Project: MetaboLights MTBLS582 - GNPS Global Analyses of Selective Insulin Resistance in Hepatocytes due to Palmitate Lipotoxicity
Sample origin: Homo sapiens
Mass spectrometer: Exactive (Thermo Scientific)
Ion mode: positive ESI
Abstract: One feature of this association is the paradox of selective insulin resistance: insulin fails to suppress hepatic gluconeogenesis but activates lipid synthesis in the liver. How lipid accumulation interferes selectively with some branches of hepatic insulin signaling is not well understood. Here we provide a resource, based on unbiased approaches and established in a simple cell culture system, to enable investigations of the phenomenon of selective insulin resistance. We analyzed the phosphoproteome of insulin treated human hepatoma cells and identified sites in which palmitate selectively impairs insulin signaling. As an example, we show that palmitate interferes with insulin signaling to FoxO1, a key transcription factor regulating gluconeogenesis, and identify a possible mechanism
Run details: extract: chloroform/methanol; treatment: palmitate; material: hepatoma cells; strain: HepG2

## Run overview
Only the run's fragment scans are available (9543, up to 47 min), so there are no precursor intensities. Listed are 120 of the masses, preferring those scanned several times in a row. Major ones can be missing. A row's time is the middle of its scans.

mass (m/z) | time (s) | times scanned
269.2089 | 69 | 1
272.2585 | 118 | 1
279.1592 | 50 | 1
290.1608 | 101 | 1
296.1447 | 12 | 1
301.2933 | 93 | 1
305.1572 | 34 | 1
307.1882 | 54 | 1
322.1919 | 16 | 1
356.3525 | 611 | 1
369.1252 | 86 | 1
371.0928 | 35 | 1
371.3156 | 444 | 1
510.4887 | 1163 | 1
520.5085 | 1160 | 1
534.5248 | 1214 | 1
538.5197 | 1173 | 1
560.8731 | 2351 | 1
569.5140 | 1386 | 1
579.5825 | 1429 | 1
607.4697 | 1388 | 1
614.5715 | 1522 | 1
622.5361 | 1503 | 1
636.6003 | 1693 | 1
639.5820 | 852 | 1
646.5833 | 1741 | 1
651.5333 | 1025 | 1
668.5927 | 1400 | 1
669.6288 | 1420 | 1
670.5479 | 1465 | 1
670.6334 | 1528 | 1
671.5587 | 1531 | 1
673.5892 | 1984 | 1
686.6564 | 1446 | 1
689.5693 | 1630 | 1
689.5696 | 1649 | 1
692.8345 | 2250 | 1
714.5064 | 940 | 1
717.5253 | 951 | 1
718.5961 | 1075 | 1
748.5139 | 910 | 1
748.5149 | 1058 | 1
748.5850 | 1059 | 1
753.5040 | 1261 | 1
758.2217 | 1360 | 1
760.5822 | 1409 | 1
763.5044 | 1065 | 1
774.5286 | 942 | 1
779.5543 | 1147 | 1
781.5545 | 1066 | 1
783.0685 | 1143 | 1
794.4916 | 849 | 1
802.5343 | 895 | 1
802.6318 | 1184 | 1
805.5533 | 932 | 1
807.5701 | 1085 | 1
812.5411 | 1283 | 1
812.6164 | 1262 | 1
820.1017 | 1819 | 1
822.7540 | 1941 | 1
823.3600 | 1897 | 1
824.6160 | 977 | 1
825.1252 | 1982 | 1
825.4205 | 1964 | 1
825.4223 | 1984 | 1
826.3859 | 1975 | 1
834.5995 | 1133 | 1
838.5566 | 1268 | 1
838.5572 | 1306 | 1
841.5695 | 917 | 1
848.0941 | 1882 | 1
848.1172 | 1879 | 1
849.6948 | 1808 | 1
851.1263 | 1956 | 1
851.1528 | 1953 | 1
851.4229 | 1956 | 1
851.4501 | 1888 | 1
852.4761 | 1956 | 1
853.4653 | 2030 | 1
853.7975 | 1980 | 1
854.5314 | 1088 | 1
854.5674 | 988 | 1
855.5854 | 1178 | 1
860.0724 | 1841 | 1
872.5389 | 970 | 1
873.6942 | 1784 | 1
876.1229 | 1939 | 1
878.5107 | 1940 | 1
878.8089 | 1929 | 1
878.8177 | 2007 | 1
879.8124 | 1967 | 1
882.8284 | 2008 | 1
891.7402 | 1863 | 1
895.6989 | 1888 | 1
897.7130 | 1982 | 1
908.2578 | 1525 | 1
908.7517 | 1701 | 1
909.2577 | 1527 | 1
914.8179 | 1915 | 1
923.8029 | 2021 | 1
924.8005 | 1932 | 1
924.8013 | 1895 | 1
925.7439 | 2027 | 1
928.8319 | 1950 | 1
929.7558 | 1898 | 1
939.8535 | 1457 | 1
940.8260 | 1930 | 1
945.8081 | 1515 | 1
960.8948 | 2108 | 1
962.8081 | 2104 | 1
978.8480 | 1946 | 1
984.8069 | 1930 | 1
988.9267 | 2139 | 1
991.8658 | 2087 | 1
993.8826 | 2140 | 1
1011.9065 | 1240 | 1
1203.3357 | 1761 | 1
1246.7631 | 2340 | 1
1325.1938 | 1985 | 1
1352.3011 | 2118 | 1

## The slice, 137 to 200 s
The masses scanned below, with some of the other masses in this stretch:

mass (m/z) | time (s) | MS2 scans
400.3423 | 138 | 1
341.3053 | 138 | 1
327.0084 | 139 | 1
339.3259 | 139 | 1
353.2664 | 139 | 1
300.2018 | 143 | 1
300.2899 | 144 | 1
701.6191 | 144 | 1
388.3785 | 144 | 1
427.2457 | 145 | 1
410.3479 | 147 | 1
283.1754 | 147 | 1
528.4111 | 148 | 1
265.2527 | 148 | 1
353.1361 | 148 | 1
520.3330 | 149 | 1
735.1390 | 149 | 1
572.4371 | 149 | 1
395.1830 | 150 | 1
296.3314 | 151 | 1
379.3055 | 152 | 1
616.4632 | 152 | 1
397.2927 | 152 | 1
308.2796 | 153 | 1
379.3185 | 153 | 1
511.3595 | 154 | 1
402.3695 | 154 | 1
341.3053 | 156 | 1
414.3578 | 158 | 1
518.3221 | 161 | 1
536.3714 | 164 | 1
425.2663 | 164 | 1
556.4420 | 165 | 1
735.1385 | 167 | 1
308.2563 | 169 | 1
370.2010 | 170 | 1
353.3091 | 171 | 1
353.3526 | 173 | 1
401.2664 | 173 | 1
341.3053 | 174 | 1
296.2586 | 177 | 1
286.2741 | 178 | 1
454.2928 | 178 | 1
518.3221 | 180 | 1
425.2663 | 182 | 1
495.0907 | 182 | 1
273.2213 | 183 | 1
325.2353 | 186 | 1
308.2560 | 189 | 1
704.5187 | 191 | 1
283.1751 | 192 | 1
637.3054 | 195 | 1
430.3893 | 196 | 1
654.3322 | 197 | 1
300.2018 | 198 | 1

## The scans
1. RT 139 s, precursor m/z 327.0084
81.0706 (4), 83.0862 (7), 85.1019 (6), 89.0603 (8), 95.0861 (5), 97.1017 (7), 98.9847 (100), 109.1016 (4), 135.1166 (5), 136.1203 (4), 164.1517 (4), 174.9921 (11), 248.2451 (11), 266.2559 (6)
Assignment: Ion C9H19Cl3O4P+, likely [M+H]+ of C9H18Cl3O4P; structure open.

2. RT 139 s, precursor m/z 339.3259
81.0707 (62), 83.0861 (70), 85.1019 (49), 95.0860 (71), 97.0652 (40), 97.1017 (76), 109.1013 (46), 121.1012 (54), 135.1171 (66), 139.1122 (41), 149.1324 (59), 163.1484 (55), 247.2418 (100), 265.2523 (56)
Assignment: Composition C22H43O2+; not identified further. Likely class: Fatty Acyls.
Peaks: 81.0707 C6H9+; 83.0861 C6H11+; 85.1019 C6H13+; 95.0860 C7H11+; 97.0652 C6H9O+; 97.1017 C7H13+; 109.1013 C8H13+; 121.1012 C9H13+; 135.1171 C10H15+; 139.1122 C9H15O+; 149.1324 C11H17+; 163.1484 C12H19+

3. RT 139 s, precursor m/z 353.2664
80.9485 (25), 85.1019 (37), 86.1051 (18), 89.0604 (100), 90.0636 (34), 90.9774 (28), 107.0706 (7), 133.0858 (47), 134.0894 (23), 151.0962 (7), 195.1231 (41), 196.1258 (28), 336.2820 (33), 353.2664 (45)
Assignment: Fragments with one fitting formula: 107.0706 C4H11O3+, 89.0604 C4H9O2+, 85.1019 C6H13+. Formula: undetermined. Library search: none.

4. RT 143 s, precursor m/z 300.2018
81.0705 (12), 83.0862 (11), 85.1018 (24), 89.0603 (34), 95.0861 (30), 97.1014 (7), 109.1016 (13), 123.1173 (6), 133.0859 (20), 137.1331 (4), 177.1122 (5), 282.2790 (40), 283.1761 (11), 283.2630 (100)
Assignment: Tentative composition C12H30NO7+. Another ion of the same compound would help confirm this.
Peaks: 81.0705 C6H9+; 83.0862 C6H11+; 85.1018 C6H13+; 89.0603 C4H9O2+; 95.0861 C7H11+; 97.1014 C7H13+; 109.1016 C8H13+; 123.1173 C9H15+; 133.0859 C6H13O3+; 137.1331 C10H17+; 283.1761 C12H27O7+

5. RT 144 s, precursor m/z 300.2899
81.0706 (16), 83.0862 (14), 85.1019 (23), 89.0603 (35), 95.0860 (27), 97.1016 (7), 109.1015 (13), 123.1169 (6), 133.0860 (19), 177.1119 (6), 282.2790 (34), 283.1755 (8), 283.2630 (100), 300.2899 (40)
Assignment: Composition C18H38NO2+; not identified further.

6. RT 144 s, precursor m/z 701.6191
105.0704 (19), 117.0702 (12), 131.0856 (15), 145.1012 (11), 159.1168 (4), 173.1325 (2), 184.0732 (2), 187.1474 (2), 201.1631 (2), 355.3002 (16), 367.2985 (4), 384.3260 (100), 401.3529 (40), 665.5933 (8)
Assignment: Tentative composition C44H81N2O4+. Likely class: Fatty Acyls.
Structure candidates for C44H80N2O4 [M+H]+, most likely first: 0.33 CCCCCCC(O)CCCCCCCCCCC(=O)NCc1cccc(CNC(=O)CCCCCCCCCCC(O)CCCCCC)c1; 0.67 not listed
Peaks: 105.0704 C8H9+; 117.0702 C9H9+; 131.0856 C10H11+; 145.1012 C11H13+; 355.3002 C25H39O+

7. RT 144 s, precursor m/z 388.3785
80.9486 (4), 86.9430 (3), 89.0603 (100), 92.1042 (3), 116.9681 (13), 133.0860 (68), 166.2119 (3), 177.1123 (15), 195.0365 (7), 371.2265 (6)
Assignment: Fragments with one fitting formula: 133.0860 C6H13O3+, 89.0603 C4H9O2+. Formula: undetermined. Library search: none.

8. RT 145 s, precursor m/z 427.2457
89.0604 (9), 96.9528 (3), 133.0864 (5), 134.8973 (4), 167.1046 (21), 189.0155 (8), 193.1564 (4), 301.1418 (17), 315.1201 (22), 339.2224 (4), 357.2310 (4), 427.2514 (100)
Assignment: Fragments with one fitting formula: 133.0864 C6H13O3+, 89.0604 C4H9O2+. Formula: undetermined. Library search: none.

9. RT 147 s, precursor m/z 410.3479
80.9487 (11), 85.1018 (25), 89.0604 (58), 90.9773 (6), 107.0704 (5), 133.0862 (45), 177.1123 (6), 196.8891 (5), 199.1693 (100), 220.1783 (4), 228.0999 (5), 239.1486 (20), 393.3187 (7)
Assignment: Tentative composition C21H48NO6+. Likely class: Organooxygen compounds.
Structure candidates for C21H44O6 [M+NH4]+, most likely first: 0.07 2-[2-[2-[2-(2-undecoxyethoxy)ethoxy]ethoxy]ethoxy]ethanol, CCCCCCCCCCCOCCOCCOCCOCCOCCO; 0.07 CCCCCCCC(C)CCOCCOCCOCCOCCOCCO; 0.86 not listed
Peaks: 85.1018 C6H13+; 107.0704 C4H11O3+; 199.1693 C12H23O2+

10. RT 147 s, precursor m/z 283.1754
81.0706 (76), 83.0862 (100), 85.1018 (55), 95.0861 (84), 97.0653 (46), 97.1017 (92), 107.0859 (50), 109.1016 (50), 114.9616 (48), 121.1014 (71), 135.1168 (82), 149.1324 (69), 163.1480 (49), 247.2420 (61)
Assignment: Likely Hexaethylene glycol, OCCOCCOCCOCCOCCOCCO (C12H26O7, [M+H]+).
Structure candidates for C12H26O7 [M+H]+, most likely first: 0.85 Hexaethylene glycol, OCCOCCOCCOCCOCCOCCO; 0.15 not listed
Peaks: 81.0706 C6H9+; 83.0862 C6H11+; 85.1018 C6H13+; 95.0861 C7H11+; 97.0653 C6H9O+; 97.1017 C7H13+; 107.0859 C8H11+; 109.1016 C8H13+; 121.1014 C9H13+; 135.1168 C10H15+; 149.1324 C11H17+

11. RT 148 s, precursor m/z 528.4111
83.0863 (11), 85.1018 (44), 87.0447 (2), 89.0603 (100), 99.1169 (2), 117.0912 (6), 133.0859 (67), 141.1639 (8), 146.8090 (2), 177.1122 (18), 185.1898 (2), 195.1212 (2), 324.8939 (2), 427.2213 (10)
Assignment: [M+NH4]+ of C26H54O9; a weak lead is CCCCCCCCCCOCCOCCOCCOCCOCCOCCOCCOCCO or something close to it. Likely class: Organooxygen compounds.
Structure candidates for C26H54O9 [M+NH4]+, most likely first: 0.47 CCCCCCCCCCOCCOCCOCCOCCOCCOCCOCCOCCO; 0.08 CC(C)CCCCCCCOCCOCCOCCOCCOCCOCCOCCOCCO; 0.04 CCCCCC(CCC)COCCOCCOCCOCCOCCOCCOCCOCCO; 0.41 not listed
Peaks: 83.0863 C6H11+; 85.1018 C6H13+; 89.0603 C4H9O2+; 117.0912 C6H13O2+; 133.0859 C6H13O3+; 141.1639 C10H21+; 177.1122 C8H17O4+

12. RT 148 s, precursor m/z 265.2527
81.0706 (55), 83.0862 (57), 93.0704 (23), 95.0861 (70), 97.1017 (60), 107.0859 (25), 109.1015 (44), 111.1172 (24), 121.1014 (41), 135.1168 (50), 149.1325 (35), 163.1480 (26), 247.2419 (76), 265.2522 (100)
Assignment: Composition C18H33O+; not identified further. Likely class: Fatty Acyls.
Peaks: 81.0706 C6H9+; 83.0862 C6H11+; 93.0704 C7H9+; 95.0861 C7H11+; 97.1017 C7H13+; 107.0859 C8H11+; 109.1015 C8H13+; 111.1172 C8H15+; 121.1014 C9H13+; 135.1168 C10H15+; 149.1325 C11H17+; 163.1480 C12H19+; 265.2522 C18H33O+ precursor

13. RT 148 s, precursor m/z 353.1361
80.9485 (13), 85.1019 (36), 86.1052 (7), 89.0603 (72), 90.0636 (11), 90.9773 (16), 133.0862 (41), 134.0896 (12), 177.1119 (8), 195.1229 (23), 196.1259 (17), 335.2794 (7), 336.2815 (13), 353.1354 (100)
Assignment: Fragments with one fitting formula: 133.0862 C6H13O3+, 89.0603 C4H9O2+, 85.1019 C6H13+. Candidate ion formulas, none certain: C19H22NaO5+ 0.12. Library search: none.

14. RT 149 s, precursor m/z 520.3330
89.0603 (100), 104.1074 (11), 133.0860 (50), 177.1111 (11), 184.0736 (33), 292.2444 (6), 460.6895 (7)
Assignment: Fragments with one fitting formula: 104.1074 C5H14NO+, 89.0603 C4H9O2+. Formula: undetermined. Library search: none.

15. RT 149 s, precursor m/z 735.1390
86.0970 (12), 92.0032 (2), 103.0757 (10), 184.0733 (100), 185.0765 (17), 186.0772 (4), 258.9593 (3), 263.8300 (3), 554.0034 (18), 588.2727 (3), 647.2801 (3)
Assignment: Fragments with one fitting formula: 103.0757 C5H11O2+, 86.0970 C5H12N+. Formula: undetermined. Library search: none.

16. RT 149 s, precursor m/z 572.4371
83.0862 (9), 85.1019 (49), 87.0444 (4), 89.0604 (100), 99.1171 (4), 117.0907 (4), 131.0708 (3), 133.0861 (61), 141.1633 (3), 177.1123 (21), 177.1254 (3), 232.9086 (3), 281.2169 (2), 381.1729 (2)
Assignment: [M+NH4]+ of C28H58O10; a weak lead is CCCCCCCCCCOCCOCCOCCOCCOCCOCCOCCOCCOCCO or something close to it.
Structure candidates for C28H58O10 [M+NH4]+, most likely first: 0.32 CCCCCCCCCCOCCOCCOCCOCCOCCOCCOCCOCCOCCO; 0.04 CC(C)CCCCCCCOCCOCCOCCOCCOCCOCCOCCOCCOCCO; 0.64 not listed
Peaks: 83.0862 C6H11+; 85.1019 C6H13+; 89.0604 C4H9O2+; 99.1171 C7H15+; 117.0907 C6H13O2+; 133.0861 C6H13O3+; 177.1123 C8H17O4+

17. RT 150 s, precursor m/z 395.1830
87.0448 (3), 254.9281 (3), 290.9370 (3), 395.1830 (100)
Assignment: Tentative composition C22H28NaO5+.

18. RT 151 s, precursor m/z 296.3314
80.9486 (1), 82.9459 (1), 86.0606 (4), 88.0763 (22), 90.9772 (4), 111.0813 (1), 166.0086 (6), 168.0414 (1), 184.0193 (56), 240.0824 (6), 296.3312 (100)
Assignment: Fragments with one fitting formula: 88.0763 C4H10NO+, 86.0606 C4H8NO+. Formula: undetermined. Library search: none.

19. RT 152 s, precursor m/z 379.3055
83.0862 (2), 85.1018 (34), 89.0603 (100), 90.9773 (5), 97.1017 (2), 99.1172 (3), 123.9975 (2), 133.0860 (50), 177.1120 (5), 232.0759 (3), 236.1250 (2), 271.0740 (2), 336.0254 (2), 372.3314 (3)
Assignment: [M+H]+ of C20H42O6; a weak lead is 2-[2-[2-[2-(2-decoxyethoxy)ethoxy]ethoxy]ethoxy]ethanol, CCCCCCCCCCOCCOCCOCCOCCOCCO or something close to it. Likely class: Organooxygen compounds.
Structure candidates for C20H42O6 [M+H]+, most likely first: 0.37 2-[2-[2-[2-(2-decoxyethoxy)ethoxy]ethoxy]ethoxy]ethanol, CCCCCCCCCCOCCOCCOCCOCCOCCO; 0.06 CCCCCCC(C)CCOCCOCCOCCOCCOCCO; 0.57 not listed
Peaks: 85.1018 C6H13+; 89.0603 C4H9O2+; 133.0860 C6H13O3+; 177.1120 C8H17O4+

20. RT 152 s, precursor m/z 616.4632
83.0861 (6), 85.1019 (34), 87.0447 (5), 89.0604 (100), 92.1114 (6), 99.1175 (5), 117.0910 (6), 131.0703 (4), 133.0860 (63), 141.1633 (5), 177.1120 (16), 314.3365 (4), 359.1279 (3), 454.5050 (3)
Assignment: [M+NH4]+ of C30H62O11; a weak lead is CCCCCCCCCCOCCOCCOCCOCCOCCOCCOCCOCCOCCOCCO or something close to it.
Structure candidates for C30H62O11 [M+NH4]+, most likely first: 0.36 CCCCCCCCCCOCCOCCOCCOCCOCCOCCOCCOCCOCCOCCO; 0.64 not listed
Peaks: 83.0861 C6H11+; 85.1019 C6H13+; 87.0447 C4H7O2+; 89.0604 C4H9O2+; 99.1175 C7H15+; 117.0910 C6H13O2+; 131.0703 C6H11O3+; 133.0860 C6H13O3+; 177.1120 C8H17O4+

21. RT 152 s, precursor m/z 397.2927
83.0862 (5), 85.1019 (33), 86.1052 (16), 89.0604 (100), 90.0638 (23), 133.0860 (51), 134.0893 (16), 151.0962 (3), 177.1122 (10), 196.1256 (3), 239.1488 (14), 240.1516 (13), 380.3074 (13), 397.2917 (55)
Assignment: Fragments with one fitting formula: 133.0860 C6H13O3+, 89.0604 C4H9O2+, 85.1019 C6H13+, 83.0862 C6H11+. Formula: undetermined. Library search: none.

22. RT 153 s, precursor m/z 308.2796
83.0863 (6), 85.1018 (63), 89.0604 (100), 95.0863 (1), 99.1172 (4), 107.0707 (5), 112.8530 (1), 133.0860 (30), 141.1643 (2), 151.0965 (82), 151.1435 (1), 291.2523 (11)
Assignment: [M+NH4]+ of C16H34O4; a weak lead is 2-[2-(2-decoxyethoxy)ethoxy]ethanol, CCCCCCCCCCOCCOCCOCCO or something close to it. Likely class: Organooxygen compounds.
Structure candidates for C16H34O4 [M+NH4]+, most likely first: 0.44 2-[2-(2-decoxyethoxy)ethoxy]ethanol, CCCCCCCCCCOCCOCCOCCO; 0.11 2-[2-[2-(8-methylnonoxy)ethoxy]ethoxy]ethanol, CC(C)CCCCCCCOCCOCCOCCO; 0.45 not listed
Peaks: 83.0863 C6H11+; 85.1018 C6H13+; 99.1172 C7H15+; 107.0707 C4H11O3+; 151.0965 C6H15O4+

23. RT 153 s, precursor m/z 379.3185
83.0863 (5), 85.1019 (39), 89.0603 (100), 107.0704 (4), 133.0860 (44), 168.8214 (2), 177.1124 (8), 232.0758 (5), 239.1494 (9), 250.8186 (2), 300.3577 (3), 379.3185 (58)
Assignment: Tentative composition C22H44NaO3+.
Peaks: 83.0863 C6H11+; 85.1019 C6H13+; 379.3185 C22H44NaO3+ precursor

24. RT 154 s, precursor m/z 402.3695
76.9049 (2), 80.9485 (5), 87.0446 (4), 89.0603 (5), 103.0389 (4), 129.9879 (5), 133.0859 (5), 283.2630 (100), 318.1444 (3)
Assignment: Fragments with one fitting formula: 89.0603 C4H9O2+. Candidate ion formulas, none certain: C22H48N3O3+ 0.37. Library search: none.

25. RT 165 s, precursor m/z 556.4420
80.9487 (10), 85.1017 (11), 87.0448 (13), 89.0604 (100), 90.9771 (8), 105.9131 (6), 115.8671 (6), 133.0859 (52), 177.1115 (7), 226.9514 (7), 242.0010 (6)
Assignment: [M+NH4]+ of C28H58O9; a weak lead is Octaethylene glycol monododecyl ether, CCCCCCCCCCCCOCCOCCOCCOCCOCCOCCOCCOCCO or something close to it. Likely class: Organooxygen compounds.
Structure candidates for C28H58O9 [M+NH4]+, most likely first: 0.40 Octaethylene glycol monododecyl ether, CCCCCCCCCCCCOCCOCCOCCOCCOCCOCCOCCOCCO; 0.60 not listed
Peaks: 85.1017 C6H13+; 87.0448 C4H7O2+; 89.0604 C4H9O2+; 133.0859 C6H13O3+

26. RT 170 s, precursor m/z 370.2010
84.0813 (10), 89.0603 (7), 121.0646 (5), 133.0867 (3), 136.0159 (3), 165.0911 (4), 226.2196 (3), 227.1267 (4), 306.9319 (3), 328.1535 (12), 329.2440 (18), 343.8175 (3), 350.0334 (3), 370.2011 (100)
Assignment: Fragments with one fitting formula: 133.0867 C6H13O3+, 89.0603 C4H9O2+, 84.0813 C5H10N+. Formula: undetermined. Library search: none.

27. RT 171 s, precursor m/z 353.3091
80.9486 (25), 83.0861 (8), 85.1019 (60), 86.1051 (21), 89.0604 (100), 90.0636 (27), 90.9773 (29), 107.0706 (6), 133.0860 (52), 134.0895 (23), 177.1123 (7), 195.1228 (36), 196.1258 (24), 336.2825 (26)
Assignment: Ion C18H42NO5+, likely [M+NH4]+ of C18H38O5; structure open. What was isolated is the M+1 isotope of that ion.

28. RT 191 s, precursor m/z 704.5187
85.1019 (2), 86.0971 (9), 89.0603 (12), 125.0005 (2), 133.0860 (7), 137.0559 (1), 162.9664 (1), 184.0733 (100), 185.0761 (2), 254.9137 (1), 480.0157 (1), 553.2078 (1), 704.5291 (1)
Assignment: Fragments with one fitting formula: 89.0603 C4H9O2+, 86.0971 C5H12N+. Formula: undetermined. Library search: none.

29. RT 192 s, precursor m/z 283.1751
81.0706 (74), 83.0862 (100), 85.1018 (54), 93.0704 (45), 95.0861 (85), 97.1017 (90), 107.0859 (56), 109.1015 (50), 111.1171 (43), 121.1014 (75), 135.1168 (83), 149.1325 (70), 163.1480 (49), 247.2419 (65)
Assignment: Tentative composition C12H27O7+. May be an in-source fragment.
Peaks: 81.0706 C6H9+; 83.0862 C6H11+; 85.1018 C6H13+; 93.0704 C7H9+; 95.0861 C7H11+; 97.1017 C7H13+; 107.0859 C8H11+; 109.1015 C8H13+; 111.1171 C8H15+; 121.1014 C9H13+; 135.1168 C10H15+; 149.1325 C11H17+

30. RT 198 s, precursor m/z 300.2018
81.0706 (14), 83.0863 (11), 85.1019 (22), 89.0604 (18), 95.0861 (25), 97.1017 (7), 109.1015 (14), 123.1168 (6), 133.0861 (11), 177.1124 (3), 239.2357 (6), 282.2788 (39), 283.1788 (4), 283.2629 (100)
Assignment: Tentative composition C12H30NO7+. This spectrum alone may not be enough to confirm it.

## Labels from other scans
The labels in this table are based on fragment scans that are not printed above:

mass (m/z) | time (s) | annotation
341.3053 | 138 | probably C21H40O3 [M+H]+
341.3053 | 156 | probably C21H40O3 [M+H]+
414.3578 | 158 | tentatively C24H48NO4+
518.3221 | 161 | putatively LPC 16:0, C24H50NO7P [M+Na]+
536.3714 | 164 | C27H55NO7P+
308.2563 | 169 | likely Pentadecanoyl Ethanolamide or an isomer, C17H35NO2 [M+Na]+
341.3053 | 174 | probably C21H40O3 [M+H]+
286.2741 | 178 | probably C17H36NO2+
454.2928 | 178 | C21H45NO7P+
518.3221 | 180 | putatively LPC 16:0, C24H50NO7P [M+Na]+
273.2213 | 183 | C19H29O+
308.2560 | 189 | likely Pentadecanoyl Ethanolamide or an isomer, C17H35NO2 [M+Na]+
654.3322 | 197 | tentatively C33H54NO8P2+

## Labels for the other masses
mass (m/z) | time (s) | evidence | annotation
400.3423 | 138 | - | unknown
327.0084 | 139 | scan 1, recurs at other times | probably C9H18Cl3O4P [M+H]+ (perhaps background, or a peak's tail)
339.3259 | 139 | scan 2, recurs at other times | C22H43O2+ (perhaps background, or a peak's tail)
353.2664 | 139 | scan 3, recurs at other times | unknown (perhaps background, or a peak's tail)
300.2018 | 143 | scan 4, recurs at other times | tentatively C12H30NO7+ (perhaps background, or a peak's tail)
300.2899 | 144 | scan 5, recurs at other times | probably C18H38NO2+ (perhaps background, or a peak's tail)
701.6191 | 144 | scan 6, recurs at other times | tentatively C44H81N2O4+ (perhaps background, or a peak's tail)
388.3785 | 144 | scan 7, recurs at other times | unknown (perhaps background, or a peak's tail)
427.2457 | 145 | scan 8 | unknown
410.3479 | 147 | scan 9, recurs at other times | tentatively C21H48NO6+ (perhaps background, or a peak's tail)
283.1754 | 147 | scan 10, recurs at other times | likely Hexaethylene glycol, C12H26O7 [M+H]+, usually a lab contaminant (perhaps background, or a peak's tail)
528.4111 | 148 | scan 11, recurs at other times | tentatively CCCCCCCCCCOCCOCCOCCOCCOCCOCCOCCOCCO or an isomer, C26H54O9 [M+NH4]+, usually a lab contaminant (perhaps background, or a peak's tail)
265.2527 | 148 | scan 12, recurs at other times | C18H33O+ (perhaps background, or a peak's tail)
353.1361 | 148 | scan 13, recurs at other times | unknown (perhaps background, or a peak's tail)
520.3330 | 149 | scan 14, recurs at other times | unknown (perhaps background, or a peak's tail)
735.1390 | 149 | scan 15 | unknown
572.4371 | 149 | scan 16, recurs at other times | tentatively CCCCCCCCCCOCCOCCOCCOCCOCCOCCOCCOCCOCCO or an isomer, C28H58O10 [M+NH4]+, usually a lab contaminant (perhaps background, or a peak's tail)
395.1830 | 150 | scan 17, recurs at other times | tentatively C22H28NaO5+ (perhaps background, or a peak's tail)
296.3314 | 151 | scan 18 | unknown
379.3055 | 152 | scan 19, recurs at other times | tentatively 2-[2-[2-[2-(2-decoxyethoxy)ethoxy]ethoxy]ethoxy]ethanol or an isomer, C20H42O6 [M+H]+, usually a lab contaminant (perhaps background, or a peak's tail)
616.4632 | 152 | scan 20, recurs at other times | tentatively CCCCCCCCCCOCCOCCOCCOCCOCCOCCOCCOCCOCCOCCO or an isomer, C30H62O11 [M+NH4]+, usually a lab contaminant (perhaps background, or a peak's tail)
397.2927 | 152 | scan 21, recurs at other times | unknown (perhaps background, or a peak's tail)
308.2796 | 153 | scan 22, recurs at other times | tentatively 2-[2-(2-decoxyethoxy)ethoxy]ethanol or an isomer, C16H34O4 [M+NH4]+, usually a lab contaminant (perhaps background, or a peak's tail)
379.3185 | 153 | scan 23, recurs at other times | tentatively C22H44NaO3+ (perhaps background, or a peak's tail)
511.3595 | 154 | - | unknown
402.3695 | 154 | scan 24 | unknown
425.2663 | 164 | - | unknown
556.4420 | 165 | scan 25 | tentatively Octaethylene glycol monododecyl ether or an isomer, C28H58O9 [M+NH4]+, usually a lab contaminant
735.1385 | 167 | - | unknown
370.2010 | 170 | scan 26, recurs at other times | unknown (perhaps background, or a peak's tail)
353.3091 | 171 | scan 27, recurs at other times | perhaps an isotope peak of C18H42NO5+ (perhaps background, or a peak's tail)
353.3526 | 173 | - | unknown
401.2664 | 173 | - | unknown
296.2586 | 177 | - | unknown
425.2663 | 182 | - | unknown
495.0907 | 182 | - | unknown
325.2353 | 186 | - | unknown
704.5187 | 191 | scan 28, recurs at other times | unknown (perhaps background, or a peak's tail)
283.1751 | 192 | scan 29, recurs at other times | tentatively C12H27O7+ (perhaps background, or a peak's tail)
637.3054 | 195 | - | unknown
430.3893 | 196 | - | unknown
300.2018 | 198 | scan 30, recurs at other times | tentatively C12H30NO7+ (perhaps background, or a peak's tail)